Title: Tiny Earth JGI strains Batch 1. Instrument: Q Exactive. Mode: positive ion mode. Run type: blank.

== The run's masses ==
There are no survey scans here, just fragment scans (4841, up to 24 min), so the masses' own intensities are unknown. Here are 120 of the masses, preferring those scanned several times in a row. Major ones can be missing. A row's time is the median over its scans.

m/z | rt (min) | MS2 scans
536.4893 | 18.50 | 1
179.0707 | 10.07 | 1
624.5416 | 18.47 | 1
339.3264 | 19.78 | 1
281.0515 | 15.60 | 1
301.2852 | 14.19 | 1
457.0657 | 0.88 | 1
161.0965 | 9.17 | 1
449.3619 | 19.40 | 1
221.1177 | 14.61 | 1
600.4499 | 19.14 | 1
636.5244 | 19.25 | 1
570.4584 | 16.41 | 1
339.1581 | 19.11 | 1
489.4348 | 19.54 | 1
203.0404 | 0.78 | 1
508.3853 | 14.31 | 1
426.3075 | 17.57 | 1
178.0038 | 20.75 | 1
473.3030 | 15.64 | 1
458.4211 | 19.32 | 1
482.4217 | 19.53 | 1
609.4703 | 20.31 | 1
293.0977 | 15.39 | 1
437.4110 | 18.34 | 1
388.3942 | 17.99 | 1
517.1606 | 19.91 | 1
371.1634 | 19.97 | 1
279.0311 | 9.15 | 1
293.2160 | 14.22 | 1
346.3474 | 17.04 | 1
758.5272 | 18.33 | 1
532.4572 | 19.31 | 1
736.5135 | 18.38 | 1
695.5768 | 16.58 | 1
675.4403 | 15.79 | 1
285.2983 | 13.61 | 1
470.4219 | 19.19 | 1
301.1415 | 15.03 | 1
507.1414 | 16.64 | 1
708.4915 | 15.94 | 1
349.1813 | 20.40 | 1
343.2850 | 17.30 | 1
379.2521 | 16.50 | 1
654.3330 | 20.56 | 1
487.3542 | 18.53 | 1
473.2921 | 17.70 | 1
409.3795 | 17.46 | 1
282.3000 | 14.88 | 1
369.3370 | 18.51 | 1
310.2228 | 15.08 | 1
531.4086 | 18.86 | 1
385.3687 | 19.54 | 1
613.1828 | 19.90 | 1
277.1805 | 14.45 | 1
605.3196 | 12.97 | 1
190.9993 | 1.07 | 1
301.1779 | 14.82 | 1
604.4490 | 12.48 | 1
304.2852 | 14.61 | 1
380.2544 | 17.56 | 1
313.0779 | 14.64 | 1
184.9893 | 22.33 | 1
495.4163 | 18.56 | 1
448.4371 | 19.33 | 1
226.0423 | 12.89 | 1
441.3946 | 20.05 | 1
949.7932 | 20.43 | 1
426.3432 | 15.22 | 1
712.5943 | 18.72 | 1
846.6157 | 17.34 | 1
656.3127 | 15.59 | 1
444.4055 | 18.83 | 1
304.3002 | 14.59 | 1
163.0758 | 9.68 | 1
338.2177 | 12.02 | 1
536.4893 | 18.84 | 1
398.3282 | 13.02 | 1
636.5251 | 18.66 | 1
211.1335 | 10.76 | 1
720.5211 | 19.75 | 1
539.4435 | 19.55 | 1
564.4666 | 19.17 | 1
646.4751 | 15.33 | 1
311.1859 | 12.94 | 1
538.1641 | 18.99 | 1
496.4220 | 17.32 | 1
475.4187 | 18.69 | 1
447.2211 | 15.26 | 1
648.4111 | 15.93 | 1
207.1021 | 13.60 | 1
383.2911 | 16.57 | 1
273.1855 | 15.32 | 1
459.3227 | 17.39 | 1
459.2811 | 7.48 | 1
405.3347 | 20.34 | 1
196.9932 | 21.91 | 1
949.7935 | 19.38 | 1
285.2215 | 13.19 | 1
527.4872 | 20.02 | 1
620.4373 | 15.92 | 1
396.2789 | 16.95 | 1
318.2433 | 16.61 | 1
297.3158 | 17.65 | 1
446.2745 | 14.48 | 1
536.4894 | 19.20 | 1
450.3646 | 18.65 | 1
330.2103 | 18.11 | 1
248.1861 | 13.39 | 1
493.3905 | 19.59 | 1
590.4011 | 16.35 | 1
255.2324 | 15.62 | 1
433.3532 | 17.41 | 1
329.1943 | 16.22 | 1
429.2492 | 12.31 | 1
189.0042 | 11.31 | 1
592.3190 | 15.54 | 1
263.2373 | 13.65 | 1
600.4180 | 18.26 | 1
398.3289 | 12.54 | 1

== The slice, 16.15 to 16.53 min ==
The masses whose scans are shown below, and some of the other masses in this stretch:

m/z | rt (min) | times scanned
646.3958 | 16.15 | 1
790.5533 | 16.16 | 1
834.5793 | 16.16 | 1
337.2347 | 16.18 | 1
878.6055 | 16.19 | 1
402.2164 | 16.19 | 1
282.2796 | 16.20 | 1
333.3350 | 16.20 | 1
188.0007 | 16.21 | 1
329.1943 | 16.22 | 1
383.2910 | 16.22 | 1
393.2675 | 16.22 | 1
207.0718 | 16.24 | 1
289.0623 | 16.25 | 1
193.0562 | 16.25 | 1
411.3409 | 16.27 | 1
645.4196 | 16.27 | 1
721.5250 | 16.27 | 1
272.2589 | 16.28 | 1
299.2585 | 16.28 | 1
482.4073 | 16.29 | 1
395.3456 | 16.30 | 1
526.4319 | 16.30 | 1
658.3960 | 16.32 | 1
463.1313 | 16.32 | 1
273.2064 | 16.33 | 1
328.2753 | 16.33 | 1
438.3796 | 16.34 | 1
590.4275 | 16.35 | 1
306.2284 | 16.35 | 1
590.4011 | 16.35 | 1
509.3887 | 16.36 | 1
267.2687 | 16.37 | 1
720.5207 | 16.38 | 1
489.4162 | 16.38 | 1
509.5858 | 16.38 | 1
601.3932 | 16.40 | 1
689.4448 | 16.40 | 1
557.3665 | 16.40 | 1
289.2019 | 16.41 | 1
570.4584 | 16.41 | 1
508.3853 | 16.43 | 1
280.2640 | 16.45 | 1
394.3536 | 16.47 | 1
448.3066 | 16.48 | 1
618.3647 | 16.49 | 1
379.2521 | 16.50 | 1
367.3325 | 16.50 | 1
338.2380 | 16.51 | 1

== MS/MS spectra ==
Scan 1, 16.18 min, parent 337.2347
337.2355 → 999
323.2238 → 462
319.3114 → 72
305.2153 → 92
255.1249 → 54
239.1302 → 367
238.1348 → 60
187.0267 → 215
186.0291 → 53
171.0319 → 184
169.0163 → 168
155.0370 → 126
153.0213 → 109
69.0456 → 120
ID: Ion formula probably C18H34NaO4+. Another ion of the same compound would help confirm this. Much of the strong signal is not assigned to this ion.

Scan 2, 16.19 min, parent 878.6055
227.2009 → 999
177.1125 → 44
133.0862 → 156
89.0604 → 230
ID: Likely CCCCCCCCCCCC(=O)OCCOCCOCCOCCOCCOCCOCCOCCOCCOCCOCCOCCOCCOCCOCCO or a close isomer (C42H84O17, [M+NH4]+). Confidence 0.75. Class: Fatty Acyls.
Peak assignments:
89.0604: C4H9O2+
133.0862: C6H13O3+
177.1125: C8H17O4+
227.2009: C14H27O2+

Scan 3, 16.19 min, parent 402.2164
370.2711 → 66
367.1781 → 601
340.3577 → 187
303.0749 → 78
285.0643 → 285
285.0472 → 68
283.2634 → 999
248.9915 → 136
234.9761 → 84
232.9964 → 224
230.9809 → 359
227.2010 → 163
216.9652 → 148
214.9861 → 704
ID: No confident formula. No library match.

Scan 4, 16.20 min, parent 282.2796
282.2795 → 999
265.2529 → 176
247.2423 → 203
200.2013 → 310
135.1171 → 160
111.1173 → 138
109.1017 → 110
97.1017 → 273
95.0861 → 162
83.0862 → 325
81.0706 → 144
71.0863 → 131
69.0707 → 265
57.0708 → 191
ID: Ion C18H36NO+, likely [M+H]+ of C18H35NO; structure open. Confidence 0.72. Class: Fatty Acyls.
Peak assignments:
57.0708: C4H9+
69.0707: C5H9+
71.0863: C5H11+
81.0706: C6H9+
83.0862: C6H11+
95.0861: C7H11+
97.1017: C7H13+
109.1017: C8H13+
111.1173: C8H15+
135.1171: C10H15+
200.2013: C12H26NO+ (loss of C6H10)
247.2423: C18H31+ (loss of H2O + NH3)
265.2529: C18H33O+ (loss of NH3)
282.2795: C18H36NO+ (precursor)

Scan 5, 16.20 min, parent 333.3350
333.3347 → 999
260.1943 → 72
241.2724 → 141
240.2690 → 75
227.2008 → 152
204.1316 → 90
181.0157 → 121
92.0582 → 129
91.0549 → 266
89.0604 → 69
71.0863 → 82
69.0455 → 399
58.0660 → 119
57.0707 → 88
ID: Ion formula probably C23H42N+. What was isolated is the M+1 isotope of that ion.

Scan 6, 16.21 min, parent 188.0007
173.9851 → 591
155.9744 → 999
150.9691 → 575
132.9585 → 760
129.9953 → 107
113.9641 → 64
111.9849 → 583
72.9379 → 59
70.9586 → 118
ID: Reads as inorganic or metal-containing ion. Confidence 0.80.

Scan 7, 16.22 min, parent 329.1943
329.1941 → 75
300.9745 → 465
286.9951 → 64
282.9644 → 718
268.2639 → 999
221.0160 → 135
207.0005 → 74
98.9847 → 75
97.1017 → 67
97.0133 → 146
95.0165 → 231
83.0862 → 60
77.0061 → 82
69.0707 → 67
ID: Ion formula probably C13H25N6O4+. This spectrum alone may not be enough to confirm it. Much of the strong signal is not assigned to this ion.

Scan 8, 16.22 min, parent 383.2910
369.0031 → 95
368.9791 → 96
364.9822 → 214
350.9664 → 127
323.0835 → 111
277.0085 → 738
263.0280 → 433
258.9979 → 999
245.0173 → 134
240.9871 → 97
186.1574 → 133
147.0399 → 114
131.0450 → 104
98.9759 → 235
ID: No confident formula. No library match.

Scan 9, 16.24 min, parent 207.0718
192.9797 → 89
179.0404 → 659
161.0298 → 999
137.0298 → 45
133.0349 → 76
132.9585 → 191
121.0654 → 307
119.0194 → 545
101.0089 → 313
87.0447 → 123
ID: Mass differences fit C2H4 to 179.0404, C2H6O to 161.0298. No confident formula. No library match.

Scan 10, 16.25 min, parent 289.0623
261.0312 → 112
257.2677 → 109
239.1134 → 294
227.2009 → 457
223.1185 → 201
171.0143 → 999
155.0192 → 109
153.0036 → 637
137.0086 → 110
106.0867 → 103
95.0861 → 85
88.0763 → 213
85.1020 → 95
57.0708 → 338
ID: Mass differences fit C2H4 to 261.0312. Low-mass fragments fit 88.0763 C4H10NO+, 85.1020 C6H13+. No confident formula. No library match.

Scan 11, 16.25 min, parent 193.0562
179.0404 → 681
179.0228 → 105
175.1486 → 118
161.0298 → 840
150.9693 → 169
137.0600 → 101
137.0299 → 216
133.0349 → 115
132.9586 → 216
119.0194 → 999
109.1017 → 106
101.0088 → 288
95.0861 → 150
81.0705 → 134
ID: Mass differences fit CH4O to 161.0298, C2H4O2 to 133.0349. No confident formula. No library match.

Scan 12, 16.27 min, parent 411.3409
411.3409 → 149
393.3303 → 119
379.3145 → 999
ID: Mass differences fit H2O to 393.3303, CH4O to 379.3145. Ranked ion formulas (unconfirmed): C24H47N2OS+, score 0.40. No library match.

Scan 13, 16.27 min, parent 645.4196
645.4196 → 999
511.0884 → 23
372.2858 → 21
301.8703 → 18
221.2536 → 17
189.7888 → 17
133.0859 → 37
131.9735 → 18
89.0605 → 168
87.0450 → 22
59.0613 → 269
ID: Low-mass fragments fit 89.0605 C4H9O2+, 87.0450 C4H7O2+, 59.0613 C2H7N2+. Possible markers: 89.0605 (polyethylene glycol unit). No confident formula. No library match.

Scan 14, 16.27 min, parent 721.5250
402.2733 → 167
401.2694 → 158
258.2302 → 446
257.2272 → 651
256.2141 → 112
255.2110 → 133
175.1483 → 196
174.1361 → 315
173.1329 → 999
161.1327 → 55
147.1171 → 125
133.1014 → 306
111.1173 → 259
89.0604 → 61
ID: Low-mass fragments fit 173.1329 C13H17+, 161.1327 C12H17+, 147.1171 C11H15+, 133.1014 C10H13+, 111.1173 C8H15+, 89.0604 C4H9O2+. No confident formula. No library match.

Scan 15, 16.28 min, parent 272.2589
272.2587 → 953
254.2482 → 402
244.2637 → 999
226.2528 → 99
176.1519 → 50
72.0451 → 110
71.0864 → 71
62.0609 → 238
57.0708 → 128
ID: Ion C16H34NO2+, likely [M+H]+ of C16H33NO2; structure open. Confidence 0.85.
Peak assignments:
57.0708: C4H9+
62.0609: C2H8NO+
71.0864: C5H11+
72.0451: C3H6NO+
244.2637: C15H34NO+ (loss of CO)
254.2482: C16H32NO+ (loss of H2O)
272.2587: C16H34NO2+ (precursor)

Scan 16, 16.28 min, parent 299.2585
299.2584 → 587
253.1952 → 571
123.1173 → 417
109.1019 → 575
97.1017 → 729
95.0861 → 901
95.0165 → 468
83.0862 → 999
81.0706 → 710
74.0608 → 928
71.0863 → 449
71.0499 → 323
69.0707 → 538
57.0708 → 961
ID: Ion formula C18H35O3+; adduct and structure open. Confidence 1.00.
Peak assignments:
57.0708: C4H9+
69.0707: C5H9+
71.0499: C4H7O+
71.0863: C5H11+
81.0706: C6H9+
83.0862: C6H11+
95.0861: C7H11+
97.1017: C7H13+
109.1019: C8H13+
123.1173: C9H15+
299.2584: C18H35O3+ (precursor)

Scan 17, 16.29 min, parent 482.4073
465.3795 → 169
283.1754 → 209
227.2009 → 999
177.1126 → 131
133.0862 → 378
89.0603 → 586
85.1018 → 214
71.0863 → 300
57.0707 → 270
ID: Low-mass fragments fit 133.0862 C6H13O3+, 89.0603 C4H9O2+, 85.1018 C6H13+, 71.0863 C5H11+, 57.0707 C4H9+. Possible markers: 133.0862 (polyethylene glycol unit), 89.0603 (polyethylene glycol unit). No confident formula. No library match.

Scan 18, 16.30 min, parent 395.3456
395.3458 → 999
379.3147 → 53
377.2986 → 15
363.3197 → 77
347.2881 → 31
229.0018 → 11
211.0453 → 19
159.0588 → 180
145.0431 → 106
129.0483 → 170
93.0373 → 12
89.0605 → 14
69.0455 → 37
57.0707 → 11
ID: Mass differences fit CH4O to 363.3197. Low-mass fragments fit 89.0605 C4H9O2+, 69.0455 C3H5N2+, 57.0707 C4H9+. No confident formula. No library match.

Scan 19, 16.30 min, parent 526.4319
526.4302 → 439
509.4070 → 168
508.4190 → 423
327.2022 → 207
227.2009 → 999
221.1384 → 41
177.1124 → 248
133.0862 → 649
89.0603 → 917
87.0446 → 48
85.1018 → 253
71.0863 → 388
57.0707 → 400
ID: Ion C27H60NO8+, likely [M+NH4]+ of C27H56O8; structure open. Confidence 0.93. Class: Organooxygen compounds.
Structure candidates for C27H56O8 [M+NH4]+, most likely first:
CCCCCCCCCCCCCOCCOCCOCCOCCOCCOCCOCCO, p=0.45
CC(C)CCCCCCCCCCOCCOCCOCCOCCOCCOCCOCCO, p=0.08
CCCCCCCCCCCOCCOCCOCCOCCOCCOCCOCCOCC (in silico), p=0.04
CCCCCCCCCCCCOCC(C)OCCOCCOCCOCCOCCOCCO, p=0.03
something else, p=0.40
Peak assignments:
57.0707: C4H9+
71.0863: C5H11+
85.1018: C6H13+
87.0446: C4H7O2+
227.2009: C14H27O2+
327.2022: C14H31O8+
509.4070: C27H57O8+ (loss of NH3)
526.4302: C27H60NO8+ (precursor)

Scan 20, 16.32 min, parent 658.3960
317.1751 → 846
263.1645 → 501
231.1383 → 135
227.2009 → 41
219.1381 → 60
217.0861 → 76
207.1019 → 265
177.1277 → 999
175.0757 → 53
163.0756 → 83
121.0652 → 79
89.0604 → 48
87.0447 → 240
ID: Ion formula probably C37H56NO9+. Confidence 0.66.
Peak assignments:
87.0447: C4H7O2+
121.0652: C8H9O+
163.0756: C10H11O2+
175.0757: C11H11O2+
177.1277: C12H17O+
207.1019: C12H15O3+
217.0861: C13H13O3+
219.1381: C14H19O2+
227.2009: C14H27O2+
231.1383: C15H19O2+
263.1645: C16H23O3+
317.1751: C19H25O4+

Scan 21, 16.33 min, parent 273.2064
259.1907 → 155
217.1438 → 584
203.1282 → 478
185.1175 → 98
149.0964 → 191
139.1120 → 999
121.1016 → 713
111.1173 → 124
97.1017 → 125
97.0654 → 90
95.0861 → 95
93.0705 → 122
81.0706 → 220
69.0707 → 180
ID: Tentatively 10-O-butyl 1-O-methyl decanedioate, CCCCOC(=O)CCCCCCCCC(=O)OC or a related isomer (C15H28O4, [M+H]+). Confidence 0.52. Class: Fatty Acyls.
Structure candidates for C15H28O4 [M+H]+, most likely first:
10-O-butyl 1-O-methyl decanedioate, CCCCOC(=O)CCCCCCCCC(=O)OC, p=0.29
something else, p=0.71
Peak assignments:
69.0707: C5H9+
81.0706: C6H9+
93.0705: C7H9+
95.0861: C7H11+
97.0654: C6H9O+
97.1017: C7H13+
111.1173: C8H15+
121.1016: C9H13+
139.1120: C9H15O+
149.0964: C10H13O+
185.1175: C10H17O3+ (loss of C5H12O)
203.1282: C10H19O4+ (loss of C5H10)
217.1438: C11H21O4+ (loss of C4H8)
259.1907: C14H27O4+ (loss of CH2)

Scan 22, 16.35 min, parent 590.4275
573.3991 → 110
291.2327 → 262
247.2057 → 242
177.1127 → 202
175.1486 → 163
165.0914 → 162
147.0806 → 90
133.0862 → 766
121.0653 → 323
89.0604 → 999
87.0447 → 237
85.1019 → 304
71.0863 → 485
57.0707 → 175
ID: Tentatively CCCCCCCCCc1ccc(OCCOCCOCCOCCOCCOCCOCCOCCO)cc1 or a related isomer (C31H56O9, [M+NH4]+). Confidence 0.52. Class: Phenol ethers.
Structure candidates for C31H56O9 [M+NH4]+, most likely first:
CCCCCCCCCc1ccc(OCCOCCOCCOCCOCCOCCOCCOCCO)cc1, p=0.30
CCCCCCC(C)(C)c1ccc(OCCOCCOCCOCCOCCOCCOCCOCCO)cc1, p=0.20
something else, p=0.50
Peak assignments:
57.0707: C4H9+
71.0863: C5H11+
85.1019: C6H13+
87.0447: C4H7O2+
121.0653: C8H9O+
147.0806: C10H11O+
165.0914: C10H13O2+
175.1486: C13H19+
291.2327: C19H31O2+

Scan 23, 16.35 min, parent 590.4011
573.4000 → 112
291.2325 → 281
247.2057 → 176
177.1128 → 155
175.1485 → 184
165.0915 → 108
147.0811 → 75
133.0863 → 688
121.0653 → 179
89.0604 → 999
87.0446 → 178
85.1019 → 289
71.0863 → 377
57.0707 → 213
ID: Low-mass fragments fit 133.0863 C6H13O3+, 121.0653 C8H9O+, 89.0604 C4H9O2+, 87.0446 C4H7O2+, 85.1019 C6H13+, 71.0863 C5H11+, 57.0707 C4H9+. Possible markers: 133.0863 (polyethylene glycol unit), 89.0604 (polyethylene glycol unit). No confident formula. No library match.

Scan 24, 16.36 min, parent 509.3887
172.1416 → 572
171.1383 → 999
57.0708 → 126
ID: Ion C26H54NO8+, likely [M+NH4]+ of C26H50O8; structure open. What was isolated is the M+1 isotope of that ion. Confidence 0.91.

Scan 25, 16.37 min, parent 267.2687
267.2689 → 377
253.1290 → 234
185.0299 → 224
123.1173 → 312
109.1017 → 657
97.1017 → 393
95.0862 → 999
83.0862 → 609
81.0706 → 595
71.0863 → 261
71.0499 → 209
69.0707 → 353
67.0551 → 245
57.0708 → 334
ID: Ion formula C18H35O+; adduct and structure open. Confidence 1.00. Class: Fatty Acyls.
Peak assignments:
57.0708: C4H9+
67.0551: C5H7+
69.0707: C5H9+
71.0499: C4H7O+
71.0863: C5H11+
81.0706: C6H9+
83.0862: C6H11+
95.0862: C7H11+
97.1017: C7H13+
109.1017: C8H13+
123.1173: C9H15+
267.2689: C18H35O+ (precursor)

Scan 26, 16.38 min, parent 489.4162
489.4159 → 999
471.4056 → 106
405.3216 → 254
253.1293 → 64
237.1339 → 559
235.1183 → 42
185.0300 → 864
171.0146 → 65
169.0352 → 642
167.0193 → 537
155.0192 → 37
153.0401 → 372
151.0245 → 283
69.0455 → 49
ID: Mass differences fit H2O to 471.4056. Low-mass fragments fit 69.0455 C3H5N2+. No confident formula. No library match.

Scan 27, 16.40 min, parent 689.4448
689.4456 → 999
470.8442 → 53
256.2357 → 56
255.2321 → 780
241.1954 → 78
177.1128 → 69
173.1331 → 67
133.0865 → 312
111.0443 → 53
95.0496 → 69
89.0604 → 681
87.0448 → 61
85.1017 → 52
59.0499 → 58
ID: Low-mass fragments fit 173.1331 C13H17+, 133.0865 C6H13O3+, 111.0443 C6H7O2+, 95.0496 C6H7O+, 89.0604 C4H9O2+, 87.0448 C4H7O2+, 85.1017 C6H13+, 59.0499 C3H7O+. Possible markers: 133.0865 (polyethylene glycol unit), 89.0604 (polyethylene glycol unit). No confident formula. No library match.

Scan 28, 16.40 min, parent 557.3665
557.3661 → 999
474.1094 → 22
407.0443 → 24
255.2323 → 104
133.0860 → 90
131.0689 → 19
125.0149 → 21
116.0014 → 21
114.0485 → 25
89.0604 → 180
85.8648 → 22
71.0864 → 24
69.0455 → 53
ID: Low-mass fragments fit 89.0604 C4H9O2+, 71.0864 C5H11+, 69.0455 C3H5N2+. Possible markers: 89.0604 (polyethylene glycol unit). No confident formula. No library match.

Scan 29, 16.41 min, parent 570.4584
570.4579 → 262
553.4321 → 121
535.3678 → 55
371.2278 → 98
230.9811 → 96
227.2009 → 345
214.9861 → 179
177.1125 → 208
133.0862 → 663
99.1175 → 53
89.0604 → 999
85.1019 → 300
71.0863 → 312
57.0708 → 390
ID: Tentatively CCCCCCCCCCCCCOCCOCCOCCOCCOCCOCCOCCOCCO or a related isomer (C29H60O9, [M+NH4]+). Confidence 0.52. Class: Organooxygen compounds.
Peak assignments:
57.0708: C4H9+
71.0863: C5H11+
85.1019: C6H13+
89.0604: C4H9O2+
99.1175: C7H15+
133.0862: C6H13O3+
177.1125: C8H17O4+
227.2009: C14H27O2+
371.2278: C16H35O9+
553.4321: C29H61O9+ (loss of NH3)
570.4579: C29H64NO9+ (precursor)

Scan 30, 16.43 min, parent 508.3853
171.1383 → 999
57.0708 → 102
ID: Tentatively CCCCC(CC)C(=O)OCCOCCOCCOCCOCCOC(=O)C(CC)CCCC or a related isomer (C26H50O8, [M+NH4]+). Confidence 0.51.
Structure candidates for C26H50O8 [M+NH4]+, most likely first:
CCCCC(CC)C(=O)OCCOCCOCCOCCOCCOC(=O)C(CC)CCCC, p=0.28
CCCCCCCC(=O)OCCOCCOCCOCCOCCOC(=O)C(CC)CCCC, p=0.03
something else, p=0.69
Peak assignments:
57.0708: C4H9+
171.1383: C10H19O2+

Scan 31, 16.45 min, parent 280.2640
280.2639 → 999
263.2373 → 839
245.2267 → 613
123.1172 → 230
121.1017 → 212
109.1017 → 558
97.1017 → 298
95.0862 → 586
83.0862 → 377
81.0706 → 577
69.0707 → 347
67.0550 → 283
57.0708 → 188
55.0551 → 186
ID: A weak lead: FA 18:2 amide, C18H33NO, [M+H]+. Confidence 0.66.
Peak assignments:
55.0551: C4H7+
57.0708: C4H9+
67.0550: C5H7+
69.0707: C5H9+
81.0706: C6H9+
83.0862: C6H11+
95.0862: C7H11+
97.1017: C7H13+
109.1017: C8H13+
121.1017: C9H13+
123.1172: C9H15+
245.2267: C18H29+ (loss of H2O + NH3)
263.2373: C18H31O+ (loss of NH3)
280.2639: C18H34NO+ (precursor)

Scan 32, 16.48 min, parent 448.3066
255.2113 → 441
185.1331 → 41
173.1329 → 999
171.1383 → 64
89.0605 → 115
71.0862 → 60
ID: Ion C26H42NO5+, likely [M+NH4]+ of C26H38O5; structure open. Confidence 0.82. Class: Prenol lipids.
Structure candidates for C26H38O5 [M+NH4]+, most likely first:
CC(=O)OCCOCCOC(=O)C1(C)CCCC2(C)c3ccc(C(C)C)cc3CCC12 (in silico), p=0.13
C=CC(=O)OCC(O)COC(O)C1(C)CCCC2(C)c3ccc(C(C)C)cc3CCC21, p=0.07
something else, p=0.80
Peak assignments:
71.0862: C5H11+
171.1383: C10H19O2+
173.1329: C13H17+
185.1331: C14H17+
255.2113: C19H27+

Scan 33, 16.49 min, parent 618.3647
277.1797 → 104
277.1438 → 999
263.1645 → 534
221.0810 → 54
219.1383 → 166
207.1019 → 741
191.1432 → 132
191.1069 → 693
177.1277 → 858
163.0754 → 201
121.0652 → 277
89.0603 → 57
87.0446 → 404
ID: Ion C34H52NO9+, likely [M+NH4]+ of C34H48O9; structure open. Confidence 0.93.
Peak assignments:
87.0446: C4H7O2+
121.0652: C8H9O+
163.0754: C10H11O2+
177.1277: C12H17O+
191.1069: C12H15O2+
191.1432: C13H19O+
207.1019: C12H15O3+
219.1383: C14H19O2+
221.0810: C12H13O4+
263.1645: C16H23O3+
277.1438: C16H21O4+

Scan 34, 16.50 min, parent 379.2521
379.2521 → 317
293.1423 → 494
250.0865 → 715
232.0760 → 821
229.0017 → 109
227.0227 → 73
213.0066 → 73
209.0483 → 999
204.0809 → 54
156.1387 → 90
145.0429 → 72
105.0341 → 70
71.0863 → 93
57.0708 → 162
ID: Low-mass fragments fit 156.1387 C9H18NO+, 71.0863 C5H11+, 57.0708 C4H9+. No confident formula. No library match.

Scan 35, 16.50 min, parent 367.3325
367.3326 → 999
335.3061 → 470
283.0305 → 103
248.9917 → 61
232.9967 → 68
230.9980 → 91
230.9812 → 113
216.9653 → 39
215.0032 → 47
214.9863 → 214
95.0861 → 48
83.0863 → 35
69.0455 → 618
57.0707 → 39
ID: Ion C22H43N2O2+, likely [M+H]+ of C22H42N2O2; structure open. Confidence 0.81.
Peak assignments:
57.0707: C4H9+
69.0455: C3H5N2+
83.0863: C6H11+
95.0861: C7H11+
335.3061: C21H39N2O+ (loss of CH4O)
367.3326: C22H43N2O2+ (precursor)

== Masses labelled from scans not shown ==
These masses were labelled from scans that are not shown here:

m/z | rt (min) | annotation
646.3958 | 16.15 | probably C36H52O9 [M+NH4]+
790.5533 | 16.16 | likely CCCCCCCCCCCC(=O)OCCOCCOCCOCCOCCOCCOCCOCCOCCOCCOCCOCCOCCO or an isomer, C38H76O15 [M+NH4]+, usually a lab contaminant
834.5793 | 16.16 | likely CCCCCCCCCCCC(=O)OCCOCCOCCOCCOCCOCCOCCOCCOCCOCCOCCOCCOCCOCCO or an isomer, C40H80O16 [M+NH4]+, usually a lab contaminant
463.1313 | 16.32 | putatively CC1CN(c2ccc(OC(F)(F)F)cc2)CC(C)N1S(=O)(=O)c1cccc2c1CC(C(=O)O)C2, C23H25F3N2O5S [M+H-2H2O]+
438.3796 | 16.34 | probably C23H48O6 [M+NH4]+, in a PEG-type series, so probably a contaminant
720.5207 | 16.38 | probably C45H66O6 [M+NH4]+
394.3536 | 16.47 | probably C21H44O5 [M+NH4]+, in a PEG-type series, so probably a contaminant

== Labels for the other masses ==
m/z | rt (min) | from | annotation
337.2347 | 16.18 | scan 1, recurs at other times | tentatively C18H34NaO4+ (the spectrum may be mixed) (perhaps background, or a peak's tail)
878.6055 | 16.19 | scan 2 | likely CCCCCCCCCCCC(=O)OCCOCCOCCOCCOCCOCCOCCOCCOCCOCCOCCOCCOCCOCCOCCO or an isomer, C42H84O17 [M+NH4]+, usually a lab contaminant
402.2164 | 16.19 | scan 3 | unknown
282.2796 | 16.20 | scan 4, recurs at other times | probably C18H35NO [M+H]+ (perhaps background, or a peak's tail)
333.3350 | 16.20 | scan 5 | perhaps an isotope peak of C23H42N+
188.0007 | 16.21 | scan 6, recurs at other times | probably an inorganic or metal-containing ion (perhaps background, or a peak's tail)
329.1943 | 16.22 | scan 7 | tentatively C13H25N6O4+ (the spectrum may be mixed)
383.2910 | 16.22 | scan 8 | unknown
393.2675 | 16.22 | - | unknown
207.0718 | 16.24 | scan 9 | unknown
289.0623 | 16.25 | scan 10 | unknown
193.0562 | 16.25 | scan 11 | unknown
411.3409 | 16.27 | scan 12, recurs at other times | unknown (perhaps background, or a peak's tail)
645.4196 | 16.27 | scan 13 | unknown
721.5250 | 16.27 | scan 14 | unknown
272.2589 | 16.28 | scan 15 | probably C16H33NO2 [M+H]+
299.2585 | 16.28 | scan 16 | C18H35O3+
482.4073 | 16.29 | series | likely a PEG-type polymer or detergent, one of a series 44.026 Da apart in neutral mass
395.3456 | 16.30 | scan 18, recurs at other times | unknown (perhaps background, or a peak's tail)
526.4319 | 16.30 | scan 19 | probably C27H56O8 [M+NH4]+, in a PEG-type series, so probably a contaminant
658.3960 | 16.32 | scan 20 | tentatively C37H56NO9+
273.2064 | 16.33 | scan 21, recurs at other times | tentatively 10-O-butyl 1-O-methyl decanedioate or an isomer, C15H28O4 [M+H]+ (perhaps background, or a peak's tail)
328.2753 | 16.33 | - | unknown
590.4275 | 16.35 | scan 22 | tentatively CCCCCCCCCc1ccc(OCCOCCOCCOCCOCCOCCOCCOCCO)cc1 or an isomer, C31H56O9 [M+NH4]+, usually a lab contaminant
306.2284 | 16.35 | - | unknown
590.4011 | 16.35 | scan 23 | unknown
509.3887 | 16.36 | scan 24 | perhaps an isotope peak of C26H54NO8+
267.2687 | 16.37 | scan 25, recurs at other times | C18H35O+ (perhaps background, or a peak's tail)
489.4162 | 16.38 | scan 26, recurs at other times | unknown (perhaps background, or a peak's tail)
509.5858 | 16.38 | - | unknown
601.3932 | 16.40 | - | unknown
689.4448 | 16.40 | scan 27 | unknown
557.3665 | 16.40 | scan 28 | unknown
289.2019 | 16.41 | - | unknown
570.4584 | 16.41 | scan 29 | tentatively CCCCCCCCCCCCCOCCOCCOCCOCCOCCOCCOCCOCCO or an isomer, C29H60O9 [M+NH4]+, usually a lab contaminant
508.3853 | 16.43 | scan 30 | tentatively CCCCC(CC)C(=O)OCCOCCOCCOCCOCCOC(=O)C(CC)CCCC or an isomer, C26H50O8 [M+NH4]+, usually a lab contaminant
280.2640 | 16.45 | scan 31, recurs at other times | tentatively FA 18:2 amide, C18H33NO [M+H]+ (perhaps background, or a peak's tail)
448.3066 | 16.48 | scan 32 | probably C26H38O5 [M+NH4]+
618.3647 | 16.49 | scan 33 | probably C34H48O9 [M+NH4]+
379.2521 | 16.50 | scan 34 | unknown
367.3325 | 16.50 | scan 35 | probably C22H42N2O2 [M+H]+
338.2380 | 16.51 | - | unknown